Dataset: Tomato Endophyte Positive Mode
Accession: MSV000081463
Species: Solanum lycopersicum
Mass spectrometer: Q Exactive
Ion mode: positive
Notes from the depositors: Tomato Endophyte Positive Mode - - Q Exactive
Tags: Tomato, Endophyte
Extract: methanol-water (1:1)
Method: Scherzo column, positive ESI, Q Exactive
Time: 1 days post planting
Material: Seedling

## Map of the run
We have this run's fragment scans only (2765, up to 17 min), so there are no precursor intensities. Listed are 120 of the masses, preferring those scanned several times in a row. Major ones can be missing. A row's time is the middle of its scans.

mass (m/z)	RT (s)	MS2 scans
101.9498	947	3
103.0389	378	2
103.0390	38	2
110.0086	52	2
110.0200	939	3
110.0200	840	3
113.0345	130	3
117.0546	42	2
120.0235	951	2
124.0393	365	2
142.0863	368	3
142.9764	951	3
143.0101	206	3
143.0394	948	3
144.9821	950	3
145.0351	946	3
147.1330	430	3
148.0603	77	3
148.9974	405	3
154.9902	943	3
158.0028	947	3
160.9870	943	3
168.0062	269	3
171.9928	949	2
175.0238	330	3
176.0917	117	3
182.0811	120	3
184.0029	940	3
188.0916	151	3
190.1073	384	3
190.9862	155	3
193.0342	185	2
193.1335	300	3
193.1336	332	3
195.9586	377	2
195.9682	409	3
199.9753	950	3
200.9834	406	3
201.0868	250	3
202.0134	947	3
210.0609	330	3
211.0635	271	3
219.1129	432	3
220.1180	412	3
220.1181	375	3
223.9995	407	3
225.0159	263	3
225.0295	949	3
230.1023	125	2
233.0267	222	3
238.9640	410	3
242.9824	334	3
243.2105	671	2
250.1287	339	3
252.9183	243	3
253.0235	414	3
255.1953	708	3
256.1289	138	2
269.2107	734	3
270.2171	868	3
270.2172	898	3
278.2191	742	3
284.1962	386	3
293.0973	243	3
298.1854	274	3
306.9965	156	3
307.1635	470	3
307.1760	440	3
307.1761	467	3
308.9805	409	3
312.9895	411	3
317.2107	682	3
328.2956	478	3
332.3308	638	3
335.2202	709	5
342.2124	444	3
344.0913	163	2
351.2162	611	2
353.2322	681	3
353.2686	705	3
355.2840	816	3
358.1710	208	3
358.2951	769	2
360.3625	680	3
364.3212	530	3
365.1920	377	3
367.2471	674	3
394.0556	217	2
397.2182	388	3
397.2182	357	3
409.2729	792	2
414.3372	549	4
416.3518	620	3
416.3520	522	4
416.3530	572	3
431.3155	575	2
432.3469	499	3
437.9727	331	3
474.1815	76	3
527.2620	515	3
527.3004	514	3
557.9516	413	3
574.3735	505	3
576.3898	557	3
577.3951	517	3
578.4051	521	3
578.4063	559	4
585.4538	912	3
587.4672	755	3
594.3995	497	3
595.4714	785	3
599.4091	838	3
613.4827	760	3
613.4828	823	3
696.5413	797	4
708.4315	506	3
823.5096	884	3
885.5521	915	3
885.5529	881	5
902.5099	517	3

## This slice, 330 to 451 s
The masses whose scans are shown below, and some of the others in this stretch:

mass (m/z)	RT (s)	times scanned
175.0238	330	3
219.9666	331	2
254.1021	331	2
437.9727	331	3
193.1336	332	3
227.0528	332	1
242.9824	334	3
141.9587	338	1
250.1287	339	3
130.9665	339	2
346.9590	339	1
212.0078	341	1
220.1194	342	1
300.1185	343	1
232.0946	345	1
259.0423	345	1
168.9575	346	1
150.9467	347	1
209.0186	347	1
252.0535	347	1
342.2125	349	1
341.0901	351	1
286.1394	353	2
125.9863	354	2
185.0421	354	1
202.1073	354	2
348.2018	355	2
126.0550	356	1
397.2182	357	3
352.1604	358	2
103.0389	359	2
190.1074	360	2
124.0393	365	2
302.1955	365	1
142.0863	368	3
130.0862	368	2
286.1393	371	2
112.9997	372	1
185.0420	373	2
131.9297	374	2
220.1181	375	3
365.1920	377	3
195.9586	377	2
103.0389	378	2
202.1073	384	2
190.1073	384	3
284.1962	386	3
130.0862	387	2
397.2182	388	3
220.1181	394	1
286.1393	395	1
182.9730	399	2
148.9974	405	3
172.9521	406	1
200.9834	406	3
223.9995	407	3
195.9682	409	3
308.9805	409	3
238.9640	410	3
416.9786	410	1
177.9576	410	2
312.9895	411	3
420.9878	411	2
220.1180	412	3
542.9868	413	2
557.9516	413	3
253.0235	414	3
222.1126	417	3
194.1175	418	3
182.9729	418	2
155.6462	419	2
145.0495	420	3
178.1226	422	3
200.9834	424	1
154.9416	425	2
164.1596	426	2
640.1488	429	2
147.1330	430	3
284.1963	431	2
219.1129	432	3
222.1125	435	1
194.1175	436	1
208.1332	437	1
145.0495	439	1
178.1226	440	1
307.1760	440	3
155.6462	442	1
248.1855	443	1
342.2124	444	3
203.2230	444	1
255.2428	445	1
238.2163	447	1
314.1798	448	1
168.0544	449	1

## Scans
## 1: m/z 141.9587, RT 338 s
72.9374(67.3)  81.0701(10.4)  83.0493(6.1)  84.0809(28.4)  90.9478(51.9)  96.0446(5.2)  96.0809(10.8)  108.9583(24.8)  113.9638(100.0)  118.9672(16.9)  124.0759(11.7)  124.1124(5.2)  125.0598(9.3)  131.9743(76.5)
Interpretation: Likely inorganic or metal-containing ion.

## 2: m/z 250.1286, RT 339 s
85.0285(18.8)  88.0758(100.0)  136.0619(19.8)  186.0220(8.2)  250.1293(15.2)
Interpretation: Best ion formula, uncertain: C11H16N5O2+. A better scan would help confirm this.
Assigned peaks:
- m/z 85.0285 C4H5O2+
- m/z 88.0758 C4H10NO+
- m/z 136.0619 C5H6N5+
- m/z 250.1293 precursor

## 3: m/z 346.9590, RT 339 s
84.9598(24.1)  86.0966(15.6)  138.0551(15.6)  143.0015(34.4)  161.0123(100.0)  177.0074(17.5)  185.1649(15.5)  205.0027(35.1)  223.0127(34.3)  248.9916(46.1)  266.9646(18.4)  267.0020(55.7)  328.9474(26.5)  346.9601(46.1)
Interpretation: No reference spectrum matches. Formula: undetermined. Precursor loses SO3 to 267.0020. Fragments with one fitting formula: 138.0551 C7H8NO2+, 86.0966 C5H12N+.

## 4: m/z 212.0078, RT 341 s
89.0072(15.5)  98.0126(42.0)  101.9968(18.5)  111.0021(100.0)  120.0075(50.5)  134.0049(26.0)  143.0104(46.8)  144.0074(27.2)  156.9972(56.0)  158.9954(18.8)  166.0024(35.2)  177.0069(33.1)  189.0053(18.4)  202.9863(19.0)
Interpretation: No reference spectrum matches. Formula: undetermined. Precursor loses CH2O2 to 166.0024.

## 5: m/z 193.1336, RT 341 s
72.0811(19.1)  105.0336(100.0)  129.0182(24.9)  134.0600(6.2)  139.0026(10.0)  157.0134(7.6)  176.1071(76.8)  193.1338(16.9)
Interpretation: [M+H]+ of C11H16N2O, probably Aminobutyl benzamide, NCCCCNC(=O)c1ccccc1. Class: Benzene and substituted derivatives.
Ranked candidates for C11H16N2O [M+H]+:
- Aminobutyl benzamide, NCCCCNC(=O)c1ccccc1: 0.75
- none of these: 0.25
Assigned peaks:
- m/z 72.0811 C4H10N+
- m/z 105.0336 C7H5O+ benzoyl
- m/z 134.0600 C8H8NO+
- m/z 176.1071 C11H14NO+
- m/z 193.1338 precursor

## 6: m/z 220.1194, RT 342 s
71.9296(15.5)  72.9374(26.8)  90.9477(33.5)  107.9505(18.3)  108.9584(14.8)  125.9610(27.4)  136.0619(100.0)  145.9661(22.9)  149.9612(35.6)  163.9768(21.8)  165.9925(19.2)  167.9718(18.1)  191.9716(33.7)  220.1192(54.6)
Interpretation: [M+H]+ of C10H13N5O; probably Zeatin, CC(=CCNc1nc[nH]c2ncnc1-2)CO or a near isomer. Some main peaks are unassigned, so the spectrum may be mixed.

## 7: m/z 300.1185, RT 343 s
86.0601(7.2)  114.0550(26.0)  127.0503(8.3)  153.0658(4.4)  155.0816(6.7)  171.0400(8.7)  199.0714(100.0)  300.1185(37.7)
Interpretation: Likely formula C12H17N3O6 ([M+H]+, ion C12H18N3O6+). Class: Carboxylic acids and derivatives.
Assigned peaks:
- m/z 86.0601 C4H8NO+
- m/z 114.0550 C5H8NO2+
- m/z 127.0503 C5H7N2O2+
- m/z 153.0658 C7H9N2O2+
- m/z 155.0816 C7H11N2O2+
- m/z 171.0400 C6H7N2O4+
- m/z 199.0714 C8H11N2O4+
- m/z 300.1185 precursor

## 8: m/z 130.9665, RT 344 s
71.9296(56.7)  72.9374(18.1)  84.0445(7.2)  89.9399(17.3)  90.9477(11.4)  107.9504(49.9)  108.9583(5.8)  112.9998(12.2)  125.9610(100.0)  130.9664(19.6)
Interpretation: Likely inorganic or metal-containing ion.

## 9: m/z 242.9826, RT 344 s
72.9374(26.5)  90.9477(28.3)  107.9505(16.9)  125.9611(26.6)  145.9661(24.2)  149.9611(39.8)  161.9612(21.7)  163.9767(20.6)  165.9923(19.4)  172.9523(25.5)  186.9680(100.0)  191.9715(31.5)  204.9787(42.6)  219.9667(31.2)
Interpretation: Likely inorganic or metal-containing ion.

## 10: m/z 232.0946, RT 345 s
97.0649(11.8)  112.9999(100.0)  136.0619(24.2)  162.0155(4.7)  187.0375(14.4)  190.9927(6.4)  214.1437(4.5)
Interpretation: Best ion formula, uncertain: C11H15NNaO3+. This ion alone may not settle the call.
Assigned peaks:
- m/z 97.0649 C6H9O+
- m/z 162.0155 C6H5NNaO3+
- m/z 187.0375 C9H8NaO3+

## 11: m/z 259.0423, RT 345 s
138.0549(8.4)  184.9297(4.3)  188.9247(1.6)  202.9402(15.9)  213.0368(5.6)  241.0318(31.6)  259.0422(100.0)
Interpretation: Likely formula C8H12O8 ([M+Na]+, ion C8H12NaO8+).
Ranked candidates for C8H12O8 [M+Na]+:
- 1,3-dihydroxypentane-1,3,5-tricarboxylic acid, O=C(O)CCC(O)(CC(O)C(=O)O)C(=O)O: 0.11
- none of these: 0.89
Assigned peaks:
- m/z 213.0368 C7H10NaO6+
- m/z 241.0318 C8H10NaO7+
- m/z 259.0422 precursor

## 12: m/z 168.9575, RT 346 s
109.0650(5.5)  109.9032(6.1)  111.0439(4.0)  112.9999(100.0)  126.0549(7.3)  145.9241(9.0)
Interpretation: Likely metal adduct ion. A better scan would help confirm this.

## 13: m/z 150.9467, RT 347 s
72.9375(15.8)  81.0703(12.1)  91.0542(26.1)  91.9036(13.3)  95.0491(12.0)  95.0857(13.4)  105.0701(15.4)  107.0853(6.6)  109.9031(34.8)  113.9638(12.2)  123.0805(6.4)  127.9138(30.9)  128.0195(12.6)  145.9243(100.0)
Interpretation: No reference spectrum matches. Formula: undetermined.

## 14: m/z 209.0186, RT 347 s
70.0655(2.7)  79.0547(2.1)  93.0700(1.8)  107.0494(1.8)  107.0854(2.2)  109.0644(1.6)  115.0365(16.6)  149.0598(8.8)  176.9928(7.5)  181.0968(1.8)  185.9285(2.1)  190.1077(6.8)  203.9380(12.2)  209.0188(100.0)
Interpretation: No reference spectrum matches. Formula: undetermined. Precursor loses CH4O to 176.9928.

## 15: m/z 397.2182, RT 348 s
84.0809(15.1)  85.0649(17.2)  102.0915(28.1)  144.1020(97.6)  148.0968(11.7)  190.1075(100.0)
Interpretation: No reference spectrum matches. Candidate ion formulas, none certain: C16H33N2O9+ 0.37. Fragments with one fitting formula: 148.0968 C6H14NO3+, 144.1020 C7H14NO2+, 102.0915 C5H12NO+, 85.0649 C5H9O+, 84.0809 C5H10N+.

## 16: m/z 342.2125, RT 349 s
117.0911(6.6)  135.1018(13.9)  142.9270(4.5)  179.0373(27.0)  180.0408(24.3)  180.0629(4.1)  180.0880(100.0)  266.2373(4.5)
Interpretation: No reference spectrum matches. Formula: undetermined. Fragments with one fitting formula: 135.1018 C6H15O3+, 117.0911 C6H13O2+.

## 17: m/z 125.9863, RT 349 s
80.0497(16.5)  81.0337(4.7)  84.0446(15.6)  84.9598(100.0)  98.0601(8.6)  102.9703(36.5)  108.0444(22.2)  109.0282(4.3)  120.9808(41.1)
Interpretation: Probably not a sample metabolite as such: calcium adduct ion, CaC3H4NO2+.

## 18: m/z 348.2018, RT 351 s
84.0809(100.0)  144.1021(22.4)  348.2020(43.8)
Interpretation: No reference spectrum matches. Candidate ion formulas, none certain: C16H30NO7+ 0.79. Fragments with one fitting formula: 144.1021 C7H14NO2+, 84.0809 C5H10N+.

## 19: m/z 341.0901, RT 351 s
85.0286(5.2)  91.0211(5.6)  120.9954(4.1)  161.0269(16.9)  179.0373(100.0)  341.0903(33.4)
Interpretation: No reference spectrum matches. Candidate ion formulas, none certain: C12H21O9S+ 0.89. If right, neutral C12H20O9S, [M+H]+. Under C12H21O9S+: peaks explained: 179.0373 C6H11O4S+, 161.0269 C6H9O3S+, 120.9954 C3H5O3S+, 91.0211 C3H7OS+, 85.0286 C4H5O2+. Precursor loses C6H10O5 to 179.0373, C6H12O6 to 161.0269.

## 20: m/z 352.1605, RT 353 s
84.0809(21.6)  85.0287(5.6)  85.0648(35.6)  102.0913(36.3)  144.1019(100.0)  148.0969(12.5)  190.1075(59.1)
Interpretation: Best ion formula, uncertain: C14H26NO9+. This ion alone may not settle the call.
Assigned peaks:
- m/z 84.0809 C5H10N+
- m/z 85.0287 C4H5O2+
- m/z 85.0648 C5H9O+
- m/z 102.0913 C5H12NO+
- m/z 144.1019 C7H14NO2+
- m/z 148.0969 C6H14NO3+
- m/z 190.1075 C8H16NO4+

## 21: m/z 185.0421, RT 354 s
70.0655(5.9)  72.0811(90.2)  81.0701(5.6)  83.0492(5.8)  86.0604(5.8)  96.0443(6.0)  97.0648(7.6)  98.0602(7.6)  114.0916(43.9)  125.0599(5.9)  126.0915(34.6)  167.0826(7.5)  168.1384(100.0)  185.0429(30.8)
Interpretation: Best ion formula, uncertain: C6H10NaO5+. A better scan would help confirm this. Some main peaks are unassigned, so the spectrum may be mixed.

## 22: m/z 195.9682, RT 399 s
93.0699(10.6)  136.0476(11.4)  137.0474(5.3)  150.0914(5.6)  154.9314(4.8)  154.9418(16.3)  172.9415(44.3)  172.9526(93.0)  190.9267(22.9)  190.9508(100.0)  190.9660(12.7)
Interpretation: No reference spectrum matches. Formula: undetermined.

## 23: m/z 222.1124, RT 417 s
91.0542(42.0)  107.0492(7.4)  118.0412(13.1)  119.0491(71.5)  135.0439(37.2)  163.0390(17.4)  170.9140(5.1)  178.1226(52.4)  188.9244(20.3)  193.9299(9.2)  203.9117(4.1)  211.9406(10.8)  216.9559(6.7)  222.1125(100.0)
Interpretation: Composition C12H16NO3+; not identified further.
Assigned peaks:
- m/z 91.0542 C7H7+
- m/z 107.0492 C7H7O+
- m/z 118.0412 C8H6O+•
- m/z 119.0491 C8H7O+
- m/z 135.0439 C8H7O2+
- m/z 163.0390 C9H7O3+
- m/z 178.1226 C11H16NO+
- m/z 222.1125 precursor

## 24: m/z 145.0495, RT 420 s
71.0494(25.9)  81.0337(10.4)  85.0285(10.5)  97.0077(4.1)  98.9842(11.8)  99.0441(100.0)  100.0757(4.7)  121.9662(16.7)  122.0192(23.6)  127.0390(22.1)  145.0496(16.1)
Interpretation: Composition C6H9O4+; not identified further.
Assigned peaks:
- m/z 71.0494 C4H7O+
- m/z 81.0337 C5H5O+
- m/z 85.0285 C4H5O2+
- m/z 99.0441 C5H7O2+
- m/z 127.0390 C6H7O3+
- m/z 145.0496 precursor

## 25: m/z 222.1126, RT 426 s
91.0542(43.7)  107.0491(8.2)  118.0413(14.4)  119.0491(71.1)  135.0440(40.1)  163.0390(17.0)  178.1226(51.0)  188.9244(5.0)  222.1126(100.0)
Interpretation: Composition C12H16NO3+; not identified further.
Assigned peaks:
- m/z 91.0542 C7H7+
- m/z 107.0491 C7H7O+
- m/z 118.0413 C8H6O+•
- m/z 119.0491 C8H7O+
- m/z 135.0440 C8H7O2+
- m/z 163.0390 C9H7O3+
- m/z 178.1226 C11H16NO+
- m/z 222.1126 precursor

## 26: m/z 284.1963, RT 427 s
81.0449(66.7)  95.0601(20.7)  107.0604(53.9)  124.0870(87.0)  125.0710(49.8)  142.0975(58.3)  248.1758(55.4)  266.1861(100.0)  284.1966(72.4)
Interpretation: Likely formula C14H25N3O3 ([M+H]+, ion C14H26N3O3+).
Ranked candidates for C14H25N3O3 [M+H]+:
- CCCCCC(O)CC(=O)NC(CO)Cc1cnc[nH]1 (in silico): 0.07
- CCC(O)CCCCC(=O)NC(CO)Cc1cnc[nH]1 (in silico): 0.03
- O=C(CCCCCCCO)NC(CO)Cc1cnc[nH]1 (in silico): 0.03
- none of these: 0.87
Assigned peaks:
- m/z 81.0449 C4H5N2+
- m/z 95.0601 C5H7N2+
- m/z 107.0604 C6H7N2+
- m/z 124.0870 C6H10N3+
- m/z 125.0710 C6H9N2O+
- m/z 142.0975 C6H12N3O+
- m/z 248.1758 C14H22N3O+
- m/z 266.1861 C14H24N3O2+
- m/z 284.1966 precursor

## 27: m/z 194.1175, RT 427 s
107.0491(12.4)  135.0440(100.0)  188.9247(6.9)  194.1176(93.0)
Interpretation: Composition C11H16NO2+; not identified further.
Assigned peaks:
- m/z 107.0491 C7H7O+
- m/z 135.0440 C8H7O2+
- m/z 194.1176 precursor

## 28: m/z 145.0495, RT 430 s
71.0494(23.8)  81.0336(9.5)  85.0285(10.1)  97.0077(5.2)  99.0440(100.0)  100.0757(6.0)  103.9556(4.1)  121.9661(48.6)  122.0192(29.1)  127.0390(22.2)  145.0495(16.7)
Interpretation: Composition C6H9O4+; not identified further.
Assigned peaks:
- m/z 71.0494 C4H7O+
- m/z 81.0336 C5H5O+
- m/z 85.0285 C4H5O2+
- m/z 99.0440 C5H7O2+
- m/z 127.0390 C6H7O3+
- m/z 145.0495 precursor

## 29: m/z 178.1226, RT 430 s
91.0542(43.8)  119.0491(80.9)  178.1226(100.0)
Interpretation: Composition C11H16NO+; not identified further.
Ranked candidates for C11H16NO [M]+:
- [(E)-2-(4-hydroxyphenyl)ethenyl]-trimethylazanium, C[N+](C)(C)C=Cc1ccc(O)cc1: 0.12
- trimethyl(phenacyl)azanium, C[N+](C)(C)CC(=O)c1ccccc1: 0.10
- trimethyl-(4-methylbenzoyl)azanium, Cc1ccc(C(=O)[N+](C)(C)C)cc1: 0.06
- (2-formylphenyl)methyl-trimethylazanium, C[N+](C)(C)Cc1ccccc1C=O: 0.05
- none of these: 0.67
Assigned peaks:
- m/z 91.0542 C7H7+
- m/z 119.0491 C8H7O+
- m/z 178.1226 precursor

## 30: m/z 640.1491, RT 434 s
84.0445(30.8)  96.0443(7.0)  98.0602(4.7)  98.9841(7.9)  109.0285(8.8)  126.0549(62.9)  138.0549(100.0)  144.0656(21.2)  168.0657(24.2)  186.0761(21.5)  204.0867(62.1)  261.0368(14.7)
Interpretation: Composition C20H35NO20P+; not identified further. Class: Organooxygen compounds.
Assigned peaks:
- m/z 84.0445 C4H6NO+
- m/z 96.0443 C5H6NO+
- m/z 98.0602 C5H8NO+
- m/z 98.9841 H4O4P+
- m/z 109.0285 C6H5O2+
- m/z 126.0549 C6H8NO2+
- m/z 138.0549 C7H8NO2+
- m/z 144.0656 C6H10NO3+
- m/z 168.0657 C8H10NO3+
- m/z 186.0761 C8H12NO4+
- m/z 204.0867 C8H14NO5+
- m/z 261.0368 C6H14O9P+

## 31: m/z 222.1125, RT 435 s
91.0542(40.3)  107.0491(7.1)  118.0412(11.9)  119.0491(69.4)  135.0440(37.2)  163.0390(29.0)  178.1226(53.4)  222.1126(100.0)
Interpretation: Composition C12H16NO3+; not identified further.
Assigned peaks:
- m/z 91.0542 C7H7+
- m/z 107.0491 C7H7O+
- m/z 118.0412 C8H6O+•
- m/z 119.0491 C8H7O+
- m/z 135.0440 C8H7O2+
- m/z 163.0390 C9H7O3+
- m/z 178.1226 C11H16NO+
- m/z 222.1126 precursor

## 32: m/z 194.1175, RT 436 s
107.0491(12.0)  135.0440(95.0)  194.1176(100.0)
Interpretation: Composition C11H16NO2+; not identified further.
Assigned peaks:
- m/z 107.0491 C7H7O+
- m/z 135.0440 C8H7O2+
- m/z 194.1176 precursor

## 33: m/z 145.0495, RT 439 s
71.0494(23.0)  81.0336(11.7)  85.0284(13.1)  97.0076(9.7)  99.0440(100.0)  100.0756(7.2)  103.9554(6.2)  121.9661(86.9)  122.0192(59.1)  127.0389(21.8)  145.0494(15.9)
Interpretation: Composition C6H9O4+; not identified further.
Assigned peaks:
- m/z 71.0494 C4H7O+
- m/z 81.0336 C5H5O+
- m/z 85.0284 C4H5O2+
- m/z 99.0440 C5H7O2+
- m/z 127.0389 C6H7O3+
- m/z 145.0494 precursor

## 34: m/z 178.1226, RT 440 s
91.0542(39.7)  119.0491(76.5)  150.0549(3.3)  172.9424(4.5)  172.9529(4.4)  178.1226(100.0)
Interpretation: Composition C11H16NO+; not identified further.
Ranked candidates for C11H16NO [M]+:
- [(E)-2-(4-hydroxyphenyl)ethenyl]-trimethylazanium, C[N+](C)(C)C=Cc1ccc(O)cc1: 0.12
- trimethyl(phenacyl)azanium, C[N+](C)(C)CC(=O)c1ccccc1: 0.10
- trimethyl-(4-methylbenzoyl)azanium, Cc1ccc(C(=O)[N+](C)(C)C)cc1: 0.06
- (2-formylphenyl)methyl-trimethylazanium, C[N+](C)(C)Cc1ccccc1C=O: 0.05
- none of these: 0.67
Assigned peaks:
- m/z 91.0542 C7H7+
- m/z 119.0491 C8H7O+
- m/z 178.1226 precursor

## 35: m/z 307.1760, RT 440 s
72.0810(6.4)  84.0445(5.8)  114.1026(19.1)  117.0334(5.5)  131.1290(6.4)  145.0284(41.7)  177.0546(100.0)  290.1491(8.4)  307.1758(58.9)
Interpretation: C15H22N4O3, seen as [M+H]+. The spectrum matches Feruloyl agmatine, COc1cc(C=CC(=O)NCCCCN=C(N)N)ccc1O (MSI level 2). Class: Cinnamic acids and derivatives.
Assigned peaks:
- m/z 72.0810 C4H10N+
- m/z 114.1026 C5H12N3+
- m/z 131.1290 C5H15N4+
- m/z 145.0284 C9H5O2+
- m/z 177.0546 C10H9O3+ feruloyl acylium
- m/z 307.1758 precursor

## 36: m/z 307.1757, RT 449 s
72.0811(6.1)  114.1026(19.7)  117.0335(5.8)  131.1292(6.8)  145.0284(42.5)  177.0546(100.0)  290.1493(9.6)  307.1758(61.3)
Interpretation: C15H22N4O3, seen as [M+H]+. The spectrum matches Feruloyl agmatine, COc1cc(C=CC(=O)NCCCCN=C(N)N)ccc1O (MSI level 2). A positional isomer or stereoisomer could give the same spectrum. (Phenylpropanoids and polyketides > Cinnamic acids and derivatives).
Assigned peaks:
- m/z 72.0811 C4H10N+
- m/z 114.1026 C5H12N3+
- m/z 131.1292 C5H15N4+
- m/z 145.0284 C9H5O2+
- m/z 177.0546 C10H9O3+ feruloyl acylium
- m/z 307.1758 precursor

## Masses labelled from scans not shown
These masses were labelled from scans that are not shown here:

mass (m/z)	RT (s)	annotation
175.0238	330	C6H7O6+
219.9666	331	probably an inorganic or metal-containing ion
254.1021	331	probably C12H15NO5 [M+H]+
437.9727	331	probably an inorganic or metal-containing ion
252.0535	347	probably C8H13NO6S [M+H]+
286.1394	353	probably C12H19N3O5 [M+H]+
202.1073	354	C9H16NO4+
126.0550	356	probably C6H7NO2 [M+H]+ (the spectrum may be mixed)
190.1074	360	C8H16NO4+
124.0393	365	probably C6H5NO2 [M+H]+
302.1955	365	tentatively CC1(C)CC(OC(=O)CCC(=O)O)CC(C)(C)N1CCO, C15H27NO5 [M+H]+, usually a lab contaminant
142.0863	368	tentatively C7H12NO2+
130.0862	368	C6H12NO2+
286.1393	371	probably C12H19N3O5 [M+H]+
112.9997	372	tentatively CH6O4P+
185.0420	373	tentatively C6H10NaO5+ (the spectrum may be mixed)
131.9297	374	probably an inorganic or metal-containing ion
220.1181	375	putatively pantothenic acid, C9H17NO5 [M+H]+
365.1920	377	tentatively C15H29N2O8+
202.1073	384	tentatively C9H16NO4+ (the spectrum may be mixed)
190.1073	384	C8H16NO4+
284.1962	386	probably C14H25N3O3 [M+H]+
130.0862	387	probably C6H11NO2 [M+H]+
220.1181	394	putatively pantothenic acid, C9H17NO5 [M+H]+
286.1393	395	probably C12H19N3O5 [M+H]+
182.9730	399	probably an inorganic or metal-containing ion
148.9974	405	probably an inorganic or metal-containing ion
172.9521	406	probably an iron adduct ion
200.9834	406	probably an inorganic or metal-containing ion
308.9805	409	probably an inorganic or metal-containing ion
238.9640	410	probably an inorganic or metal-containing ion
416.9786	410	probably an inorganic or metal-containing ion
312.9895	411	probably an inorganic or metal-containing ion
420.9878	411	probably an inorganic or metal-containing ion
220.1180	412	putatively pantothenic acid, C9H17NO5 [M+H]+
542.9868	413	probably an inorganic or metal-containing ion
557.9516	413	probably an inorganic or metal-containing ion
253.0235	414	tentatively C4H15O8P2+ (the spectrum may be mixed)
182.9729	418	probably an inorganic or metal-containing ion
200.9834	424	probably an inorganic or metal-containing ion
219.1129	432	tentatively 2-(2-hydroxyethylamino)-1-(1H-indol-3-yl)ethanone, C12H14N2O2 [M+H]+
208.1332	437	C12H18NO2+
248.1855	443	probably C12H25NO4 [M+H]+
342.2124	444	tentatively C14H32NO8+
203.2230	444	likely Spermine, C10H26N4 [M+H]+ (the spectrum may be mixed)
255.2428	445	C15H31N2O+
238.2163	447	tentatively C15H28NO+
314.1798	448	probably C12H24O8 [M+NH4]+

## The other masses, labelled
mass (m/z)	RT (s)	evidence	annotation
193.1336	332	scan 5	likely Aminobutyl benzamide, C11H16N2O [M+H]+
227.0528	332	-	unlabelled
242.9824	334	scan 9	probably an inorganic or metal-containing ion
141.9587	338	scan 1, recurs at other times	probably an inorganic or metal-containing ion (perhaps background, or a peak's tail)
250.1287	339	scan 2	tentatively C11H16N5O2+
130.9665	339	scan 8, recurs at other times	probably an inorganic or metal-containing ion (perhaps background, or a peak's tail)
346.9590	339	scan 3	unlabelled
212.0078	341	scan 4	unlabelled
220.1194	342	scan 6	likely Zeatin or an isomer, C10H13N5O [M+H]+ (the spectrum may be mixed)
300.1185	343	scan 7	probably C12H17N3O6 [M+H]+
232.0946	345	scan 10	tentatively C11H15NNaO3+
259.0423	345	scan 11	probably C8H12O8 [M+Na]+
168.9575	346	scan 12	probably a metal adduct ion
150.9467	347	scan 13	unlabelled
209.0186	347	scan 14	unlabelled
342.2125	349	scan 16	unlabelled
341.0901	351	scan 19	unlabelled
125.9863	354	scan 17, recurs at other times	probably a calcium adduct ion (perhaps background, or a peak's tail)
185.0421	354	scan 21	tentatively C6H10NaO5+ (the spectrum may be mixed)
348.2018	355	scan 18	unlabelled
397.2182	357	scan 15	unlabelled
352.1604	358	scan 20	tentatively C14H26NO9+
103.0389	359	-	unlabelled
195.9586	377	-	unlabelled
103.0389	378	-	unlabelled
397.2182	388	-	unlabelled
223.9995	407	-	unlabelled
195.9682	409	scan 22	unlabelled
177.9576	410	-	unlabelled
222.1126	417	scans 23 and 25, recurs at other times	C12H16NO3+ (perhaps background, or a peak's tail)
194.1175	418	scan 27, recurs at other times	C11H16NO2+ (perhaps background, or a peak's tail)
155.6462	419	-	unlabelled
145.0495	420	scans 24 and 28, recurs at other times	C6H9O4+ (perhaps background, or a peak's tail)
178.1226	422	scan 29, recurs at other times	C11H16NO+ (perhaps background, or a peak's tail)
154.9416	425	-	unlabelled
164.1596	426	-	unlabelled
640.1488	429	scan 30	C20H35NO20P+
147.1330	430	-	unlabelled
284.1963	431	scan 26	probably C14H25N3O3 [M+H]+
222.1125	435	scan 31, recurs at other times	C12H16NO3+ (perhaps background, or a peak's tail)
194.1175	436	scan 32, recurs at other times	C11H16NO2+ (perhaps background, or a peak's tail)
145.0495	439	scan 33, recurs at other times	C6H9O4+ (perhaps background, or a peak's tail)
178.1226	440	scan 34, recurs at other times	C11H16NO+ (perhaps background, or a peak's tail)
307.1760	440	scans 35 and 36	putatively Feruloyl agmatine, C15H22N4O3 [M+H]+
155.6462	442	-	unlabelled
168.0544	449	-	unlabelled